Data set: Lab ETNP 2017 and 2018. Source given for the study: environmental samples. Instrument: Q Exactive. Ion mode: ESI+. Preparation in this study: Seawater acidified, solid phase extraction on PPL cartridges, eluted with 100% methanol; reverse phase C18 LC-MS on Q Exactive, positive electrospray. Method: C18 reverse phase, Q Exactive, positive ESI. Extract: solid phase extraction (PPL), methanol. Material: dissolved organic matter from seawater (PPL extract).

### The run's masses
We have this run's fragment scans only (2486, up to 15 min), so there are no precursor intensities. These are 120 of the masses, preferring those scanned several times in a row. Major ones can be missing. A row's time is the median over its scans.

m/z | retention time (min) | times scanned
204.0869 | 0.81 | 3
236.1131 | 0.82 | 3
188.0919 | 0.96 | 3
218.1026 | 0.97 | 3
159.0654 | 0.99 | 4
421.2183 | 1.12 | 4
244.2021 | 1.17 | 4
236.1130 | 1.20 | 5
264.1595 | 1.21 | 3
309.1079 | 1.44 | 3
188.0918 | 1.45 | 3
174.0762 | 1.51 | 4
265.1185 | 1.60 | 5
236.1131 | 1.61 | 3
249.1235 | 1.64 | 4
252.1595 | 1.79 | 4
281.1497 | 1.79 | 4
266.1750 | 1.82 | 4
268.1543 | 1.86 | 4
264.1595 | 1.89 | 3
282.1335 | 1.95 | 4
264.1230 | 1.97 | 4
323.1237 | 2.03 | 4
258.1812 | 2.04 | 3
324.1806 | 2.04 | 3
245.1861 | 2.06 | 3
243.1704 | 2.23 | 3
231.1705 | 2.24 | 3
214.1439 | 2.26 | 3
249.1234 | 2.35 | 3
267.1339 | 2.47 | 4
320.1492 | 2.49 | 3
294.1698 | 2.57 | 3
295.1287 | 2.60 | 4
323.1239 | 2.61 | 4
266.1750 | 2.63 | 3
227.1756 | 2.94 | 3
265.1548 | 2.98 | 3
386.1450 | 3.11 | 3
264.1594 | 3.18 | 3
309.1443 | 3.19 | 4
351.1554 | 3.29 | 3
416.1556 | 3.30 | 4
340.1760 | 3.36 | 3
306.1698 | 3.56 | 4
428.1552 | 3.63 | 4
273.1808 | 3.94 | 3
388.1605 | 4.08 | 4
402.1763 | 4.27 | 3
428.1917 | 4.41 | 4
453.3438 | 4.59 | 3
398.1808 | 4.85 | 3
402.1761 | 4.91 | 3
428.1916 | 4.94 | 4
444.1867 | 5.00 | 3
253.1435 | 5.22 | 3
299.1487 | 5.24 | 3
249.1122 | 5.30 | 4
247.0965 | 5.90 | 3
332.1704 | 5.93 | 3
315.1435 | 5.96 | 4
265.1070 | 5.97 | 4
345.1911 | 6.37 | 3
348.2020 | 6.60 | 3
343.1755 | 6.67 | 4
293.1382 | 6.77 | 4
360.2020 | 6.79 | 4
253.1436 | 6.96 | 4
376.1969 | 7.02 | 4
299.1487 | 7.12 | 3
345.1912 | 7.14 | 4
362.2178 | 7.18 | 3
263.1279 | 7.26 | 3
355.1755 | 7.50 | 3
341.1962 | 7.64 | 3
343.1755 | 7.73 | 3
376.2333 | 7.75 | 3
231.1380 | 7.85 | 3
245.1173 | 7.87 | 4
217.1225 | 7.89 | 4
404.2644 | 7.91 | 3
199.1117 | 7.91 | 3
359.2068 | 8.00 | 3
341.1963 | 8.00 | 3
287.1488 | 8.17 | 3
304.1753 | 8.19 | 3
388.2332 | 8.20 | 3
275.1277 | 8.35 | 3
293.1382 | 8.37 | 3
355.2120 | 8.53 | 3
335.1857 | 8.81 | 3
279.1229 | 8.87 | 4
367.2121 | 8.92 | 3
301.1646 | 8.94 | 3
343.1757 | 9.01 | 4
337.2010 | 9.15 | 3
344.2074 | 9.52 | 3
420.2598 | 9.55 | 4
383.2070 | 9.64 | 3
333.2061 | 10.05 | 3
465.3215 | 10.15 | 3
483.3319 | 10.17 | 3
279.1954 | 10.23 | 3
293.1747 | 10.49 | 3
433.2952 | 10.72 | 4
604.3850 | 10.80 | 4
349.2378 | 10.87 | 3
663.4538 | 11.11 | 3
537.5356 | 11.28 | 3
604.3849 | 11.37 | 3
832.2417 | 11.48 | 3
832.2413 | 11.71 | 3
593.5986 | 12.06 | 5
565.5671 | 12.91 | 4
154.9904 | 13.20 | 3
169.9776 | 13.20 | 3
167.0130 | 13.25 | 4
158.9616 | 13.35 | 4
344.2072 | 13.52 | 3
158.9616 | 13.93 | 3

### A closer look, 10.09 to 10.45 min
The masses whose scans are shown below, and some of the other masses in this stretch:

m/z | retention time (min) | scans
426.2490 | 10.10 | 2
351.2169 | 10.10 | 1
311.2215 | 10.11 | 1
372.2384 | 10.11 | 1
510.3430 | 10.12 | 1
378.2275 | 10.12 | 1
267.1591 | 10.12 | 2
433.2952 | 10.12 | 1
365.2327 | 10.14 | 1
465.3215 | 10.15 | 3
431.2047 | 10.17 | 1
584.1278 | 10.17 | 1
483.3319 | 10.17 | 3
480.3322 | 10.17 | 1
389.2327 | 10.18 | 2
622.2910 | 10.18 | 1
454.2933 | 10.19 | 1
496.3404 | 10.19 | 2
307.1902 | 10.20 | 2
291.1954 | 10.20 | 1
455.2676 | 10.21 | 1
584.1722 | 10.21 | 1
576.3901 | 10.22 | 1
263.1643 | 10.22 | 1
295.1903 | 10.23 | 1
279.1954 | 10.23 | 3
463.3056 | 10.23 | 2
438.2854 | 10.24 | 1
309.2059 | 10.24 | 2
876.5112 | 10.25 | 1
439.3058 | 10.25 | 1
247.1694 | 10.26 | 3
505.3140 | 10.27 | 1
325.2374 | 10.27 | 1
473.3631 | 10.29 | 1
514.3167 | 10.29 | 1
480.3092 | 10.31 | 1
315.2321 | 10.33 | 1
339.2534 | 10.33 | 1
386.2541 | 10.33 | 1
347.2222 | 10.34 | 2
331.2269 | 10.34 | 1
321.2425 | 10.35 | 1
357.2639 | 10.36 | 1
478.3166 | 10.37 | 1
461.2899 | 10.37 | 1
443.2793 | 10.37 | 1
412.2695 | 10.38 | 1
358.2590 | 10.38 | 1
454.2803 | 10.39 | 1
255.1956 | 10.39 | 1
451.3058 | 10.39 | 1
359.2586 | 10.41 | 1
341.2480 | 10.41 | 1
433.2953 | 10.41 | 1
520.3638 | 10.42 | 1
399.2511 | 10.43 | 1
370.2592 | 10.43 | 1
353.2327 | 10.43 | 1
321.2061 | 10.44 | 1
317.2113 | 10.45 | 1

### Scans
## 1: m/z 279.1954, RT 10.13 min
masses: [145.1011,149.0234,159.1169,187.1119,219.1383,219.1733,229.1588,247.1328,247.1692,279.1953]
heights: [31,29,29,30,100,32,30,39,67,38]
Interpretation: Composition C17H27O3+; not identified further. Estimated probability 1.00.
Peak formulas, by exact mass: 159.1169 C12H15+ (loss of C5H12O3) | 219.1383 C14H19O2+ (loss of C3H8O) | 229.1588 C16H21O+ | 247.1692 C16H23O2+ (loss of CH4O) | 279.1953 precursor

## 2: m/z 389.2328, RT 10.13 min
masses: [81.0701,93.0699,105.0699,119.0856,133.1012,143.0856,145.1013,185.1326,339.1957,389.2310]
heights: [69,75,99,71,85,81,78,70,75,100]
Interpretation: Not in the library, but it fragments like Bufarenogin (CC12CCC(O)CC1CCC1C2C(=O)C(O)C2(C)C(c3ccc(=O)oc3)CCC12O) offset by -27.9949 = -CO. (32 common, 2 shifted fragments) Likely C23H32O5, observed as [M+H]+. The scaffold is a hypothesis.
Peak formulas, by exact mass: 81.0701 C6H9+ | 93.0699 C7H9+ | 105.0699 C8H9+ | 119.0856 C9H11+ | 133.1012 C10H13+ | 143.0856 C11H11+ | 389.2310 precursor

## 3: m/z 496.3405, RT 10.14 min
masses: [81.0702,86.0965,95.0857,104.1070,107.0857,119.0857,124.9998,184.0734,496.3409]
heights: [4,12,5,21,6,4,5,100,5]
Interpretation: lysophosphatidylcholine; LPC 16:0; C24H50NO7P; [M+H]+.
Peak formulas, by exact mass: 81.0702 C6H9+ | 86.0965 C5H12N+ | 95.0857 C7H11+ | 104.1070 C5H14NO+ | 107.0857 C8H11+ | 119.0857 C9H11+ | 124.9998 C2H6O4P+ | 184.0734 C5H15NO4P+ | 496.3409 precursor

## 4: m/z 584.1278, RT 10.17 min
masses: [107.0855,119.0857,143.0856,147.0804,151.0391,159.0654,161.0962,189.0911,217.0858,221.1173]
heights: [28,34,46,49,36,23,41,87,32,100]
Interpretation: By mass alone: 159.0654 C7H11O4+, 143.0856 C11H11+, 119.0857 C9H11+, 107.0855 C8H11+.

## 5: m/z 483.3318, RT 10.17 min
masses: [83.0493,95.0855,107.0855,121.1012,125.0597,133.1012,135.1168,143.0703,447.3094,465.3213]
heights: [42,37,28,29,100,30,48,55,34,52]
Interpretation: Composition C27H47O7+; not identified further. Estimated probability 0.99.
Peak formulas, by exact mass: 83.0493 C5H7O+ | 95.0855 C7H11+ | 107.0855 C8H11+ | 121.1012 C9H13+ | 125.0597 C7H9O2+ | 133.1012 C10H13+ | 135.1168 C10H15+ | 143.0703 C7H11O3+ | 447.3094 C27H43O5+ (loss of 2 H2O) | 465.3213 C27H45O6+ (loss of H2O)

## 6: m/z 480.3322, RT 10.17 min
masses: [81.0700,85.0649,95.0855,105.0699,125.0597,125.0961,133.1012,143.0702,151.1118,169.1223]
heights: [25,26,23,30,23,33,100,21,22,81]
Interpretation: Composition C27H46NO6+; not identified further. Estimated probability 1.00.
Peak formulas, by exact mass: 81.0700 C6H9+ | 85.0649 C5H9O+ | 95.0855 C7H11+ | 105.0699 C8H9+ | 125.0597 C7H9O2+ | 125.0961 C8H13O+ | 133.1012 C10H13+ | 143.0702 C7H11O3+ | 151.1118 C10H15O+ | 169.1223 C10H17O2+

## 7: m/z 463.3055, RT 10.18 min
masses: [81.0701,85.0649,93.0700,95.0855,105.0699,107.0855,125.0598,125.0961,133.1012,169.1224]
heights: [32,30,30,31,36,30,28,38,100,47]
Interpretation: Composition C27H43O6+; not identified further. Estimated probability 1.00.
Peak formulas, by exact mass: 81.0701 C6H9+ | 85.0649 C5H9O+ | 93.0700 C7H9+ | 95.0855 C7H11+ | 105.0699 C8H9+ | 107.0855 C8H11+ | 125.0598 C7H9O2+ | 125.0961 C8H13O+ | 133.1012 C10H13+ | 169.1224 C10H17O2+

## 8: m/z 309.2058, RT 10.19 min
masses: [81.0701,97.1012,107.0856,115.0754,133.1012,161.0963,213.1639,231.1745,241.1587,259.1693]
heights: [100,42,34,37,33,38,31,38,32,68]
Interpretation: Composition C18H29O4+; not identified further. Estimated probability 1.00.
Peak formulas, by exact mass: 81.0701 C6H9+ | 97.1012 C7H13+ | 107.0856 C8H11+ | 115.0754 C6H11O2+ (loss of C12H18O2) | 133.1012 C10H13+ (loss of C8H16O4) | 161.0963 C11H13O+ (loss of C7H16O3) | 213.1639 C16H21+ | 231.1745 C16H23O+ (loss of C2H6O3) | 241.1587 C17H21O+ | 259.1693 C17H23O2+

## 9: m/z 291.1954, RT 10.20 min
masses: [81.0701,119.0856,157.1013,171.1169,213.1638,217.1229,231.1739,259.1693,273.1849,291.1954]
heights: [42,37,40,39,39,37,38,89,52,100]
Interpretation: Composition C18H27O3+; not identified further. Estimated probability 1.00.
Peak formulas, by exact mass: 81.0701 C6H9+ | 119.0856 C9H11+ (loss of C9H16O3) | 157.1013 C12H13+ (loss of C6H14O3) | 171.1169 C13H15+ (loss of C5H12O3) | 213.1638 C16H21+ (loss of C2H6O3) | 217.1229 C14H17O2+ (loss of C4H10O) | 231.1739 C16H23O+ (loss of C2H4O2) | 259.1693 C17H23O2+ (loss of CH4O) | 273.1849 C18H25O2+ (loss of H2O) | 291.1954 precursor

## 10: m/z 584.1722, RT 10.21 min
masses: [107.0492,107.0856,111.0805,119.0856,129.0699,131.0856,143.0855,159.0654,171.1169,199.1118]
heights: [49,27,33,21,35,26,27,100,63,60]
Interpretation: Candidate ion formulas, none certain: C24H30N3O14+ 0.14. By mass alone: 171.1169 C13H15+, 159.0654 C7H11O4+, 143.0855 C11H11+, 131.0856 C10H11+, 129.0699 C10H9+, 119.0856 C9H11+, 111.0805 C7H11O+, 107.0856 C8H11+, 107.0492 C7H7O+.

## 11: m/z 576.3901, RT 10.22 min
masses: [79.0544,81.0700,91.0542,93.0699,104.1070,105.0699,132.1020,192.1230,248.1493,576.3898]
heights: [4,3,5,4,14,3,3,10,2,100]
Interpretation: Composition C33H54NO7+; not identified further. Estimated probability 0.99.
Peak formulas, by exact mass: 79.0544 C6H7+ | 81.0700 C6H9+ | 91.0542 C7H7+ | 93.0699 C7H9+ | 104.1070 C5H14NO+ | 105.0699 C8H9+ | 132.1020 C6H14NO2+ | 192.1230 C8H18NO4+ | 248.1493 C11H22NO5+ | 576.3898 precursor

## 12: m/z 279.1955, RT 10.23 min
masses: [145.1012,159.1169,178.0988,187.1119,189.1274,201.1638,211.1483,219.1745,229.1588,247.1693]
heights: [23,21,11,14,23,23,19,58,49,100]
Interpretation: Composition C17H27O3+; not identified further. Estimated probability 1.00.
Peak formulas, by exact mass: 159.1169 C12H15+ (loss of C5H12O3) | 178.0988 C11H14O2+• | 189.1274 C13H17O+ (loss of C4H10O2) | 201.1638 C15H21+ (loss of C2H6O3) | 211.1483 C16H19+ | 219.1745 C15H23O+ (loss of C2H4O2) | 229.1588 C16H21O+ | 247.1693 C16H23O2+ (loss of CH4O)

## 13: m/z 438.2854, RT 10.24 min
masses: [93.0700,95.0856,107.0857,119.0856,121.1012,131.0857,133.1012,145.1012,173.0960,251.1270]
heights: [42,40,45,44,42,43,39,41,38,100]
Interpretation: Likely formula C24H36O6 ([M+NH4]+, ion C24H40NO6+). Estimated probability 0.98.
Peak formulas, by exact mass: 93.0700 C7H9+ | 95.0856 C7H11+ | 107.0857 C8H11+ | 119.0856 C9H11+ | 121.1012 C9H13+ | 131.0857 C10H11+ | 133.1012 C10H13+ | 173.0960 C12H13O+ | 251.1270 C14H19O4+ (loss of C10H21NO2)

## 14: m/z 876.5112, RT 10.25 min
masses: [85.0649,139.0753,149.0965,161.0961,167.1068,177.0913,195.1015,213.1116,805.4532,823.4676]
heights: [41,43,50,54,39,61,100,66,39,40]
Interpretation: Tentatively CC1=CC(C)CC2(C)CCC(O2)C23CCC(C)(CC(O2)C2OC(C)(CC2=O)C2OC4(CCCC(O4)C(C)C(=O)OC4CC(C5(O)OCCC(C)C5O)OC4C=C1)CCC2O)O3 or a related isomer (C47H70O14, [M+NH4]+). Estimated probability 0.51.
Peak formulas, by exact mass: 85.0649 C5H9O+ | 139.0753 C8H11O2+ | 149.0965 C10H13O+ | 161.0961 C11H13O+ | 167.1068 C10H15O2+ | 177.0913 C11H13O2+ | 195.1015 C11H15O3+ | 213.1116 C11H17O4+ | 805.4532 C47H65O11+

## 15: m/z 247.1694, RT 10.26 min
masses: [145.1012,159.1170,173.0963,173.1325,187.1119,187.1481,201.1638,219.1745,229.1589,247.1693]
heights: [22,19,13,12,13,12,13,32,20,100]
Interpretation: Composition C16H23O2+; not identified further. Estimated probability 1.00.
Peak formulas, by exact mass: 159.1170 C12H15+ (loss of C4H8O2) | 173.0963 C12H13O+ (loss of C4H10O) | 173.1325 C13H17+ (loss of C3H6O2) | 187.1119 C13H15O+ (loss of C3H8O) | 187.1481 C14H19+ (loss of C2H4O2) | 201.1638 C15H21+ (loss of CH2O2) | 219.1745 C15H23O+ (loss of CO) | 229.1589 C16H21O+ (loss of H2O) | 247.1693 precursor

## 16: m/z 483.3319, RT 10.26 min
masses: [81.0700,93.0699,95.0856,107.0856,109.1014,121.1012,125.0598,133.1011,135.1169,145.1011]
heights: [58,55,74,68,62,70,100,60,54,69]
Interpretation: Composition C27H47O7+; not identified further. Estimated probability 0.99.
Peak formulas, by exact mass: 81.0700 C6H9+ | 93.0699 C7H9+ | 95.0856 C7H11+ | 107.0856 C8H11+ | 109.1014 C8H13+ | 121.1012 C9H13+ | 125.0598 C7H9O2+ | 133.1011 C10H13+ | 135.1169 C10H15+

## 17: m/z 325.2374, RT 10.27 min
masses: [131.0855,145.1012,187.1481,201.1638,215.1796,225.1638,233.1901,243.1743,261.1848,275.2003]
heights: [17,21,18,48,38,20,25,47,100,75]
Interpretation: Composition C19H33O4+; not identified further. Estimated probability 0.94.
Peak formulas, by exact mass: 131.0855 C10H11+ | 215.1796 C16H23+ | 225.1638 C17H21+ | 233.1901 C16H25O+ (loss of C3H8O3) | 243.1743 C17H23O+ | 261.1848 C17H25O2+ | 275.2003 C18H27O2+

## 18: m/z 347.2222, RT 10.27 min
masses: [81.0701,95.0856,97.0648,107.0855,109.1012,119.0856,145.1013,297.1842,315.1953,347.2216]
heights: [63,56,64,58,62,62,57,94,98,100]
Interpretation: Composition C21H31O4+; not identified further. Estimated probability 1.00.
Peak formulas, by exact mass: 81.0701 C6H9+ | 95.0856 C7H11+ | 97.0648 C6H9O+ | 107.0855 C8H11+ | 109.1012 C8H13+ | 119.0856 C9H11+ | 297.1842 C20H25O2+ | 315.1953 C20H27O3+ (loss of CH4O) | 347.2216 precursor

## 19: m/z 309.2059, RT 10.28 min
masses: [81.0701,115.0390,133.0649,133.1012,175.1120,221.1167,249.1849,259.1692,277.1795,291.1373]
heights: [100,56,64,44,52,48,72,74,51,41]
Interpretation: Composition C18H29O4+; not identified further. Estimated probability 1.00.
Peak formulas, by exact mass: 81.0701 C6H9+ | 115.0390 C5H7O3+ (loss of C13H22O) | 133.0649 C9H9O+ (loss of C9H20O3) | 133.1012 C10H13+ (loss of C8H16O4) | 175.1120 C12H15O+ (loss of C6H14O3) | 221.1167 C13H17O3+ (loss of C5H12O) | 249.1849 C16H25O2+ (loss of C2H4O2) | 259.1692 C17H23O2+ | 277.1795 C17H25O3+ (loss of CH4O)

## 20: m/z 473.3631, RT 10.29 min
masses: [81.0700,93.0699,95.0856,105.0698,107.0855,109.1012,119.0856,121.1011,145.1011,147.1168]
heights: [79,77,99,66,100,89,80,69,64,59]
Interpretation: Composition C30H49O4+; not identified further. Estimated probability 0.99.
Peak formulas, by exact mass: 81.0700 C6H9+ | 93.0699 C7H9+ | 95.0856 C7H11+ | 105.0698 C8H9+ | 107.0855 C8H11+ | 109.1012 C8H13+ | 119.0856 C9H11+ | 121.1011 C9H13+ | 147.1168 C11H15+

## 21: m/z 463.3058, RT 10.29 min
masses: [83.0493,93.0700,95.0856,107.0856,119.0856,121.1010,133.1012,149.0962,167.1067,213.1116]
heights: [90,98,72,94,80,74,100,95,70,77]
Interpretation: Composition C27H43O6+; not identified further. Estimated probability 1.00.
Peak formulas, by exact mass: 83.0493 C5H7O+ | 93.0700 C7H9+ | 95.0856 C7H11+ | 107.0856 C8H11+ | 119.0856 C9H11+ | 121.1010 C9H13+ | 133.1012 C10H13+ | 149.0962 C10H13O+ | 167.1067 C10H15O2+ | 213.1116 C11H17O4+

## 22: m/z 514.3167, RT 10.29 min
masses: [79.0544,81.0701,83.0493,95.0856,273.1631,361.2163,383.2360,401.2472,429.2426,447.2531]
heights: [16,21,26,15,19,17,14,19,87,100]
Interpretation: Best ion formula, uncertain: C30H44NO6+. Estimated probability 0.81.
Peak formulas, by exact mass: 79.0544 C6H7+ | 81.0701 C6H9+ | 83.0493 C5H7O+ | 95.0856 C7H11+ | 273.1631 C21H21+ | 383.2360 C28H31O+ | 401.2472 C28H33O2+ | 429.2426 C29H33O3+ | 447.2531 C29H35O4+

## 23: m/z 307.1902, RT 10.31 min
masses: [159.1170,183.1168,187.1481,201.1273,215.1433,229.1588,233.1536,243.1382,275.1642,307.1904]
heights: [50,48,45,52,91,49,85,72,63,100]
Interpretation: Composition C18H27O4+; not identified further. Estimated probability 1.00.
Peak formulas, by exact mass: 159.1170 C12H15+ (loss of C6H12O4) | 187.1481 C14H19+ (loss of C4H8O4) | 201.1273 C14H17O+ (loss of C4H10O3) | 215.1433 C15H19O+ (loss of C3H8O3) | 229.1588 C16H21O+ (loss of C2H6O3) | 233.1536 C15H21O2+ (loss of C3H6O2) | 243.1382 C16H19O2+ | 275.1642 C17H23O3+ (loss of CH4O) | 307.1904 precursor

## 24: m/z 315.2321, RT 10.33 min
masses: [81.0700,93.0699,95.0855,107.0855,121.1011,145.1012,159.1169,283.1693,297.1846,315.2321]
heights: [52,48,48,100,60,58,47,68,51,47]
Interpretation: Composition C21H31O2+; not identified further. Estimated probability 1.00.
Peak formulas, by exact mass: 81.0700 C6H9+ | 93.0699 C7H9+ | 95.0855 C7H11+ | 107.0855 C8H11+ | 121.1011 C9H13+ (loss of C12H18O2) | 159.1169 C12H15+ (loss of C9H16O2) | 315.2321 precursor

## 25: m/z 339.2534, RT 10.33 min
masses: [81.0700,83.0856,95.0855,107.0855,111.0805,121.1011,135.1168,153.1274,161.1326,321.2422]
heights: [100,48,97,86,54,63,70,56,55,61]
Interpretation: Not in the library, but it fragments like FA 20:3 offset by +31.9898 = +O2. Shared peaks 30, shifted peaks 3. Likely C20H34O4, observed as [M+H]+. The formula is firmer than the structure.
Peak formulas, by exact mass: 81.0700 C6H9+ | 83.0856 C6H11+ | 95.0855 C7H11+ | 107.0855 C8H11+ | 111.0805 C7H11O+ | 121.1011 C9H13+ | 135.1168 C10H15+ | 153.1274 C10H17O+ (loss of C10H18O3) | 161.1326 C12H17+ (loss of C8H18O4) | 321.2422 C20H33O3+ (loss of H2O)

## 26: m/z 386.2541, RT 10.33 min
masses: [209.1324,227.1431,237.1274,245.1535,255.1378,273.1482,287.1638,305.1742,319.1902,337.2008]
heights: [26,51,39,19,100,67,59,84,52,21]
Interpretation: Likely formula C20H32O6 ([M+NH4]+, ion C20H36NO6+). Estimated probability 0.91.
Peak formulas, by exact mass: 209.1324 C16H17+ | 255.1378 C17H19O2+ | 273.1482 C17H21O3+ | 287.1638 C18H23O3+ | 305.1742 C18H25O4+ | 319.1902 C19H27O4+ | 337.2008 C19H29O5+

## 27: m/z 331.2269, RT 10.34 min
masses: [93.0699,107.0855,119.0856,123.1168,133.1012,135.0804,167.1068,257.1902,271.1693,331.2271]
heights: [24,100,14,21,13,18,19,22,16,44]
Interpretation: Composition C21H31O3+; not identified further. Estimated probability 1.00.
Peak formulas, by exact mass: 93.0699 C7H9+ | 107.0855 C8H11+ | 119.0856 C9H11+ | 123.1168 C9H15+ | 133.1012 C10H13+ (loss of C11H18O3) | 135.0804 C9H11O+ (loss of C12H20O2) | 167.1068 C10H15O2+ (loss of C11H16O) | 257.1902 C18H25O+ (loss of C3H6O2) | 271.1693 C18H23O2+ (loss of C3H8O) | 331.2271 precursor

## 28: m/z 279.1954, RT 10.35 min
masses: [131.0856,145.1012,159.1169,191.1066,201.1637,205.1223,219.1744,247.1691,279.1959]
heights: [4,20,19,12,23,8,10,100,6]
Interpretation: Composition C17H27O3+; not identified further. Estimated probability 1.00.
Peak formulas, by exact mass: 131.0856 C10H11+ (loss of C7H16O3) | 159.1169 C12H15+ (loss of C5H12O3) | 191.1066 C12H15O2+ (loss of C5H12O) | 201.1637 C15H21+ (loss of C2H6O3) | 205.1223 C13H17O2+ (loss of C4H10O) | 219.1744 C15H23O+ (loss of C2H4O2) | 247.1691 C16H23O2+ (loss of CH4O) | 279.1959 precursor

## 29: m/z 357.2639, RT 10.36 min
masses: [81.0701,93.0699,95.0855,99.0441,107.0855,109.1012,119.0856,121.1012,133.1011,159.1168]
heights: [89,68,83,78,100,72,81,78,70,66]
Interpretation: Likely formula C20H36O5 ([M+H]+, ion C20H37O5+). Estimated probability 0.98.
Peak formulas, by exact mass: 81.0701 C6H9+ | 93.0699 C7H9+ | 95.0855 C7H11+ | 99.0441 C5H7O2+ | 107.0855 C8H11+ | 109.1012 C8H13+ | 119.0856 C9H11+ | 121.1012 C9H13+ | 133.1011 C10H13+ | 159.1168 C12H15+

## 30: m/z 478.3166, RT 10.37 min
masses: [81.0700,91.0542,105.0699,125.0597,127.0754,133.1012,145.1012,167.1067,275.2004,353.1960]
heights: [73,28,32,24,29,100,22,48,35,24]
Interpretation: Composition C27H44NO6+; not identified further. Estimated probability 0.99.
Peak formulas, by exact mass: 81.0700 C6H9+ | 91.0542 C7H7+ | 105.0699 C8H9+ | 125.0597 C7H9O2+ | 127.0754 C7H11O2+ | 133.1012 C10H13+ | 167.1067 C10H15O2+ | 275.2004 C18H27O2+ | 353.1960 C19H29O6+ (loss of C8H15N)

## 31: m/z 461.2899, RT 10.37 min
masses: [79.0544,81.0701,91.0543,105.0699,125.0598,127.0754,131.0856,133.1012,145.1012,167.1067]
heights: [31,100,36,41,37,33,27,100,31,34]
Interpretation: Composition C27H41O6+; not identified further. Estimated probability 1.00.
Peak formulas, by exact mass: 79.0544 C6H7+ | 81.0701 C6H9+ | 91.0543 C7H7+ | 105.0699 C8H9+ | 125.0598 C7H9O2+ | 127.0754 C7H11O2+ | 131.0856 C10H11+ | 133.1012 C10H13+ | 167.1067 C10H15O2+

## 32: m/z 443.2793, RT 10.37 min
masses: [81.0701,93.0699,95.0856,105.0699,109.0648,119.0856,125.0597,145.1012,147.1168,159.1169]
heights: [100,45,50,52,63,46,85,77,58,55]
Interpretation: Composition C27H39O5+; not identified further. Estimated probability 1.00.
Peak formulas, by exact mass: 81.0701 C6H9+ | 93.0699 C7H9+ | 95.0856 C7H11+ | 105.0699 C8H9+ | 109.0648 C7H9O+ | 119.0856 C9H11+ | 125.0597 C7H9O2+ | 147.1168 C11H15+ | 159.1169 C12H15+

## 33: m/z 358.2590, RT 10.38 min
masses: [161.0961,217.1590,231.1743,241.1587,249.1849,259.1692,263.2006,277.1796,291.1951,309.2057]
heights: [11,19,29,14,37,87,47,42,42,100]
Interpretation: Likely formula C19H32O5 ([M+NH4]+, ion C19H36NO5+). Estimated probability 0.96.
Peak formulas, by exact mass: 161.0961 C11H13O+ | 231.1743 C16H23O+ | 241.1587 C17H21O+ | 249.1849 C16H25O2+ | 259.1692 C17H23O2+ | 263.2006 C17H27O2+ | 277.1796 C17H25O3+ | 291.1951 C18H27O3+ | 309.2057 C18H29O4+

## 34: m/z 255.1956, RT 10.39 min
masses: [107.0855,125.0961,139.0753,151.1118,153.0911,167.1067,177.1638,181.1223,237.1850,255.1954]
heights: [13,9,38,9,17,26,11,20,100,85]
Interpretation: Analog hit: b-Caryophyllene oxide | C=C1CCC2OC2(C)CCC2C1CC2(C)C | [M+H]+ | delta +34.0055 | +H2O2. 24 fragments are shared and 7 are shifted. Ion C15H27O3+, neutral C15H26O3. Probably two hydroxyls across a double bond; the site is not known. The formula is firmer than the structure.
Peak formulas, by exact mass: 107.0855 C8H11+ (loss of C7H16O3) | 125.0961 C8H13O+ (loss of C7H14O2) | 139.0753 C8H11O2+ (loss of C7H16O) | 151.1118 C10H15O+ (loss of C5H12O2) | 153.0911 C9H13O2+ (loss of C6H14O) | 167.1067 C10H15O2+ (loss of C5H12O) | 177.1638 C13H21+ (loss of C2H6O3) | 181.1223 C11H17O2+ (loss of C4H10O) | 237.1850 C15H25O2+ (loss of H2O) | 255.1954 precursor

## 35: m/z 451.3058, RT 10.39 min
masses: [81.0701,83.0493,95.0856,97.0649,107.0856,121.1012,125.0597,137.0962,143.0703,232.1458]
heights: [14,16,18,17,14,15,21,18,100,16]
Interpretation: Likely formula C26H42O6 ([M+H]+, ion C26H43O6+). Estimated probability 0.85.
Peak formulas, by exact mass: 81.0701 C6H9+ | 83.0493 C5H7O+ | 95.0856 C7H11+ | 97.0649 C6H9O+ | 107.0856 C8H11+ | 121.1012 C9H13+ | 125.0597 C7H9O2+ | 137.0962 C9H13O+ | 143.0703 C7H11O3+ | 232.1458 C15H20O2+•

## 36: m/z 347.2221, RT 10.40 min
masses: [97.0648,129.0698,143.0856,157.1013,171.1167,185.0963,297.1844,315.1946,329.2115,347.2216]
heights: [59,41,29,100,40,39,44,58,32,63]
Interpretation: Composition C21H31O4+; not identified further. Estimated probability 1.00.
Peak formulas, by exact mass: 97.0648 C6H9O+ | 129.0698 C10H9+ | 143.0856 C11H11+ | 157.1013 C12H13+ (loss of C9H18O4) | 171.1167 C13H15+ (loss of C8H16O4) | 185.0963 C13H13O+ (loss of C8H18O3) | 297.1844 C20H25O2+ | 315.1946 C20H27O3+ (loss of CH4O) | 329.2115 C21H29O3+ (loss of H2O) | 347.2216 precursor

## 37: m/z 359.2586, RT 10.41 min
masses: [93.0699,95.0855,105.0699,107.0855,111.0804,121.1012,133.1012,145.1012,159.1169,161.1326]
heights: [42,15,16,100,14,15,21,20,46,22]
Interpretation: Likely formula C23H34O3 ([M+H]+, ion C23H35O3+). Estimated probability 0.87.
Peak formulas, by exact mass: 93.0699 C7H9+ | 95.0855 C7H11+ | 105.0699 C8H9+ | 107.0855 C8H11+ | 111.0804 C7H11O+ | 121.1012 C9H13+ | 133.1012 C10H13+ | 159.1169 C12H15+ | 161.1326 C12H17+ (loss of C11H18O3)

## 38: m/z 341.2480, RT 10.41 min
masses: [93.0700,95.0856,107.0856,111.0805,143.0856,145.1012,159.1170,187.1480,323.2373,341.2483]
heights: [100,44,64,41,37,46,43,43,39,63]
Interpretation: Appears at about the same time as scan 37, and together they fit one molecule, C23H34O3, as [M+H]+ there and [M+H-H2O]+ here. The ion is then C23H33O2+.
Peak formulas, by exact mass: 93.0700 C7H9+ | 95.0856 C7H11+ | 107.0856 C8H11+ | 111.0805 C7H11O+ | 143.0856 C11H11+ (loss of C12H22O2) | 159.1170 C12H15+ (loss of C11H18O2) | 187.1480 C14H19+ (loss of C9H14O2) | 323.2373 C23H31O+ (loss of H2O) | 341.2483 precursor

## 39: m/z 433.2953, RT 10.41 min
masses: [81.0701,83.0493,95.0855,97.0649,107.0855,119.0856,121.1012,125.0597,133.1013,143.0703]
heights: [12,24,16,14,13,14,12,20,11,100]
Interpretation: Comes out with scan 35, and the two masses fit one molecule, C26H42O6, as [M+H]+ there and [M+H-H2O]+ here. That would make the ion C26H41O5+.
Peak formulas, by exact mass: 81.0701 C6H9+ | 83.0493 C5H7O+ | 95.0855 C7H11+ | 97.0649 C6H9O+ | 107.0855 C8H11+ | 119.0856 C9H11+ | 121.1012 C9H13+ | 125.0597 C7H9O2+ | 133.1013 C10H13+ | 143.0703 C7H11O3+

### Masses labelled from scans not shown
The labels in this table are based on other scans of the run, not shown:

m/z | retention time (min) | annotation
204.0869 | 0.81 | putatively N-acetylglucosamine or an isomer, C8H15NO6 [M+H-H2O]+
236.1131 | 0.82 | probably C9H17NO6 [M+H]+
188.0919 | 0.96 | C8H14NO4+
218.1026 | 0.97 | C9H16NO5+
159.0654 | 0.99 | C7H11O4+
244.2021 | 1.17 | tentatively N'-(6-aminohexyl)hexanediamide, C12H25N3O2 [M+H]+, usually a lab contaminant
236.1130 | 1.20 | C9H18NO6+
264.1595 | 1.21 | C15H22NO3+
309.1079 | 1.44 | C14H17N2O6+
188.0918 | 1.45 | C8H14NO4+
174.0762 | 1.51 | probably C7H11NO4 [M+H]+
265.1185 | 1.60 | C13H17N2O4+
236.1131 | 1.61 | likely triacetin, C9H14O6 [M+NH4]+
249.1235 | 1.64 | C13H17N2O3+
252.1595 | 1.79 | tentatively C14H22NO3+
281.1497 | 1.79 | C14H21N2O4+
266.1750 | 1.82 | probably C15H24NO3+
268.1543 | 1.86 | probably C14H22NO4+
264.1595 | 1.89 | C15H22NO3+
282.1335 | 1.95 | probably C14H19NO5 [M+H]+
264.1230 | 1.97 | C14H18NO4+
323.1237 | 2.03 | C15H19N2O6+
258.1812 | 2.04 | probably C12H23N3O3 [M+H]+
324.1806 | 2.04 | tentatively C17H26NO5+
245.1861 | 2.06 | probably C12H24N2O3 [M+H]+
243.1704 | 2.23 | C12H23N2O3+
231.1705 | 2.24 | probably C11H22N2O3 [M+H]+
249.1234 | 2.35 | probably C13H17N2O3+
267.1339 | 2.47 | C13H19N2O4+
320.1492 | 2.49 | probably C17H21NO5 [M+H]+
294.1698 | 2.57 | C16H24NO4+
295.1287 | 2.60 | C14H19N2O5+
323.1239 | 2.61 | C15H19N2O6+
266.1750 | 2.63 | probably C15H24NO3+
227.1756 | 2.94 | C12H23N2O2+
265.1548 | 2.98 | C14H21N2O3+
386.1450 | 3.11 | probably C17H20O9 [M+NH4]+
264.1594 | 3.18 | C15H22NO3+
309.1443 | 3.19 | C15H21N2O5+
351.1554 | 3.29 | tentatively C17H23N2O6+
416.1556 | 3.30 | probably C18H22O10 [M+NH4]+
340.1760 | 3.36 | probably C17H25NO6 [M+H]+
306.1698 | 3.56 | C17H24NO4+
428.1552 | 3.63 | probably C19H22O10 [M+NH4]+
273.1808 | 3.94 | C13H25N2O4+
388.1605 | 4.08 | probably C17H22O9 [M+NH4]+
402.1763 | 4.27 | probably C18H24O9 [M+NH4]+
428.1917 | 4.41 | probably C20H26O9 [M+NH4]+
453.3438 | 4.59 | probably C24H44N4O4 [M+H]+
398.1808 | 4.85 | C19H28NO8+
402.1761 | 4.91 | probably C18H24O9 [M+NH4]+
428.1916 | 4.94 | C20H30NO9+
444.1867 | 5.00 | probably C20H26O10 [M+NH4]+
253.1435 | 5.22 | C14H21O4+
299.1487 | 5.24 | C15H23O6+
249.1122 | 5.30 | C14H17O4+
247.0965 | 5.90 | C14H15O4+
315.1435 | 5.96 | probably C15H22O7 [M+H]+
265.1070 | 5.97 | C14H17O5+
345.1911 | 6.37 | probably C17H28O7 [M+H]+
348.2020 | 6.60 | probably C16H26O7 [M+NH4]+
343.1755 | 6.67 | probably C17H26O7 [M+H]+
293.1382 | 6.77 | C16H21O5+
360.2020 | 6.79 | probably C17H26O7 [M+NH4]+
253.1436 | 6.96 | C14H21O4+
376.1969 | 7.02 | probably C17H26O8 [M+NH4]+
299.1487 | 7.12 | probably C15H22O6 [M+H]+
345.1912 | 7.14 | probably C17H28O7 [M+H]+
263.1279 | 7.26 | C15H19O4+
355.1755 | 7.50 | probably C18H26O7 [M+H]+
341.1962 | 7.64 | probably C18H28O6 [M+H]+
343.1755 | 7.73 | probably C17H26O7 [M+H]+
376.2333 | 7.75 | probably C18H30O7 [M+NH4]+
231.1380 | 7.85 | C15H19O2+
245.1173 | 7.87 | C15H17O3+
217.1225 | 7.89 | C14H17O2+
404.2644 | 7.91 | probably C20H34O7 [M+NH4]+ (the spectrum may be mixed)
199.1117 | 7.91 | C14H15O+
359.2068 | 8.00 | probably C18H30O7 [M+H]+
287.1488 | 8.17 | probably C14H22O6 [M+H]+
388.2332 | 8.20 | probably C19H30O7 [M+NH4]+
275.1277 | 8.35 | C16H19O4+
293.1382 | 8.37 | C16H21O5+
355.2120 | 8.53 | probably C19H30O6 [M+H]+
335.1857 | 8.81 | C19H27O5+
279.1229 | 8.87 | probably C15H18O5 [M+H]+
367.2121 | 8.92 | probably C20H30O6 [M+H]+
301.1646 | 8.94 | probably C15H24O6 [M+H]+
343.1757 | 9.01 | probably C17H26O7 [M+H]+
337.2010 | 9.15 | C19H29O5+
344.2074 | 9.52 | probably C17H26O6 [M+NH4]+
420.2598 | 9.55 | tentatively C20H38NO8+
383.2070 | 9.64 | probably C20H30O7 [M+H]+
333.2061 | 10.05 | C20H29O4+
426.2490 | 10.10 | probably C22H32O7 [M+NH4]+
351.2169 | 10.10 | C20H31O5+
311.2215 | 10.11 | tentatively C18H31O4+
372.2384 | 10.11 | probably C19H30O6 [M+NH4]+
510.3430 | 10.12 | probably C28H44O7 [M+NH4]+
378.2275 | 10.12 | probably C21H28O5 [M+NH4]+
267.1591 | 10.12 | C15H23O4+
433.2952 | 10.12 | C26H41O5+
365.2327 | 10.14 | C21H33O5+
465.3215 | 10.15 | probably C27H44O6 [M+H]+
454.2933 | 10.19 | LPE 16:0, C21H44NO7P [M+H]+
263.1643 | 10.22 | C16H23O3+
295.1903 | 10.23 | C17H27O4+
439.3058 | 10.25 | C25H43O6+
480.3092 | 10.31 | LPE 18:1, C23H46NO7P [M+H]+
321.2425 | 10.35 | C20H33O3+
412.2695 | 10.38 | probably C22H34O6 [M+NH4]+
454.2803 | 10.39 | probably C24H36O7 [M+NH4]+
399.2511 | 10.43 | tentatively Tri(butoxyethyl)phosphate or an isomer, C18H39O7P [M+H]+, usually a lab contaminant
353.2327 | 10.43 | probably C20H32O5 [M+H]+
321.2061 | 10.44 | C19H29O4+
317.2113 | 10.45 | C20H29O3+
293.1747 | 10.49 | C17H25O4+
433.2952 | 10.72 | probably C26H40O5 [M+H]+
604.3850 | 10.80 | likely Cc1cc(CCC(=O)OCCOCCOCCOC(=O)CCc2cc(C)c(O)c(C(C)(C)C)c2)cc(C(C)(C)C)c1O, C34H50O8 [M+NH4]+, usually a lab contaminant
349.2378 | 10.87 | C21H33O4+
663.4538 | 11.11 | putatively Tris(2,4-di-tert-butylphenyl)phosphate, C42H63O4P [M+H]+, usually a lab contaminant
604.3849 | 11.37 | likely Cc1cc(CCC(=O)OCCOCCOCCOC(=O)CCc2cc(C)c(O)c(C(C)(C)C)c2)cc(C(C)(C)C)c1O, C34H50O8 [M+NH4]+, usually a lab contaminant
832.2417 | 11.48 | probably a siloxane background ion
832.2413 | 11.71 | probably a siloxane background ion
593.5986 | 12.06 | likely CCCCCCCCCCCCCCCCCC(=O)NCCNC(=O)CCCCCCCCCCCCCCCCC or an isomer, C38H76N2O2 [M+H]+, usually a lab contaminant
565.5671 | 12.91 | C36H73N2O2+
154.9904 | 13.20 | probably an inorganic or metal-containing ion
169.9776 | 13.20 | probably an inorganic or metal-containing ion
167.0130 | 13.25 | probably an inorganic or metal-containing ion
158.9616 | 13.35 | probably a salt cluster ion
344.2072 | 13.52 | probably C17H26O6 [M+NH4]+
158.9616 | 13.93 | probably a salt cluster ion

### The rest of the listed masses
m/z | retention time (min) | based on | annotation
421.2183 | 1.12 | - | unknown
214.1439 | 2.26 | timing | probably [M+H-NH3]+ of the molecule that gives 231.1705 (C11H22N2O3)
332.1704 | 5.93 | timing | probably [M+NH4]+ of the molecule that gives 315.1435 (C15H22O7)
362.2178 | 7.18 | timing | probably [M+NH4]+ of the molecule that gives 345.1912 (C17H28O7)
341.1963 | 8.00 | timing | probably [M+H-H2O]+ of the molecule that gives 359.2068 (C18H30O7)
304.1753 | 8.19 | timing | probably [M+NH4]+ of the molecule that gives 287.1488 (C14H22O6)
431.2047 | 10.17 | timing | probably [M+Na]+ of the molecule that gives 426.2490 (C22H32O7)
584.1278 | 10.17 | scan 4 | unknown
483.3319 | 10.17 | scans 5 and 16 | C27H47O7+
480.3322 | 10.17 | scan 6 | C27H46NO6+
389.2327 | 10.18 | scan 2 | probably C23H32O5 [M+H]+
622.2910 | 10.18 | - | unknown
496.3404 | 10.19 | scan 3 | LPC 16:0, C24H50NO7P [M+H]+
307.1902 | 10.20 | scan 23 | C18H27O4+
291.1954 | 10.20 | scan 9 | C18H27O3+
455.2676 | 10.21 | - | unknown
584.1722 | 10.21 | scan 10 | unknown
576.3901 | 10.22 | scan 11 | C33H54NO7+
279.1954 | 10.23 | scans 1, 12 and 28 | C17H27O3+
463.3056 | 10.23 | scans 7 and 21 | C27H43O6+
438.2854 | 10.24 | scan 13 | probably C24H36O6 [M+NH4]+
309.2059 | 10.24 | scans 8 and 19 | C18H29O4+
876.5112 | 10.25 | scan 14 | tentatively CC1=CC(C)CC2(C)CCC(O2)C23CCC(C)(CC(O2)C2OC(C)(CC2=O)C2OC4(CCCC(O4)C(C)C(=O)OC4CC(C5(O)OCCC(C)C5O)OC4C=C1)CCC2O)O3 or an isomer, C47H70O14 [M+NH4]+
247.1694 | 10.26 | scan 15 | C16H23O2+
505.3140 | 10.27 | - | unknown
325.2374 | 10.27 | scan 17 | C19H33O4+
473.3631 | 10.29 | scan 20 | C30H49O4+
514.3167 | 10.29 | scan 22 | tentatively C30H44NO6+
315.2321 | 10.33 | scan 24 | C21H31O2+
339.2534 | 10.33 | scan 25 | probably C20H34O4 [M+H]+
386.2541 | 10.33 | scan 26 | probably C20H32O6 [M+NH4]+
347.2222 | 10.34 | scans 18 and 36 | C21H31O4+
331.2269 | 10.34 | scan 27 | C21H31O3+
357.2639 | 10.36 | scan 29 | probably C20H36O5 [M+H]+
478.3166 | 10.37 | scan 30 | C27H44NO6+
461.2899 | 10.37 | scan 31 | C27H41O6+
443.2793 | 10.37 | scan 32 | C27H39O5+
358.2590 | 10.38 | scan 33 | probably C19H32O5 [M+NH4]+
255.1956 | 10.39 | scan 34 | probably C15H26O3 [M+H]+
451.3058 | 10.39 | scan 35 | probably C26H42O6 [M+H]+
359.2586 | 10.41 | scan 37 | probably C23H34O3 [M+H]+
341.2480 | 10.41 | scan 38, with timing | probably [M+H-H2O]+ of the molecule that gives 359.2586 (C23H34O3)
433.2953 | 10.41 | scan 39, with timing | probably [M+H-H2O]+ of the molecule that gives 451.3058 (C26H42O6)
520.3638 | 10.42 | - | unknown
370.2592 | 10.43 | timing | probably [M+NH4]+ of the molecule that gives 353.2327 (C20H32O5)
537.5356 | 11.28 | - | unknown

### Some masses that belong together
- At 2.24 min, 2 masses probably come from one molecule, C11H22N2O3: 231.1705 [M+H]+ and 214.1439 [M+H-NH3]+.
- At 5.96 min, 2 masses probably come from one molecule, C15H22O7: 315.1435 [M+H]+ and 332.1704 [M+NH4]+.
- At 7.14 min, 2 masses probably come from one molecule, C17H28O7: 345.1912 [M+H]+ and 362.2178 [M+NH4]+.
- At 8.00 min, 2 masses probably come from one molecule, C18H30O7: 359.2068 [M+H]+ and 341.1963 [M+H-H2O]+.
- At 8.17 min, 2 masses probably come from one molecule, C14H22O6: 287.1488 [M+H]+ and 304.1753 [M+NH4]+.
- At 10.10 min, 2 masses probably come from one molecule, C22H32O7: 426.2490 [M+NH4]+ and 431.2047 [M+Na]+.
- At 10.39 min, 2 masses probably come from one molecule, C26H42O6: 451.3058 [M+H]+ and 433.2953 [M+H-H2O]+.
- At 10.41 min, 2 masses probably come from one molecule, C23H34O3: 359.2586 [M+H]+ and 341.2480 [M+H-H2O]+.
- At 10.43 min, 2 masses probably come from one molecule, C20H32O5: 353.2327 [M+H]+ and 370.2592 [M+NH4]+.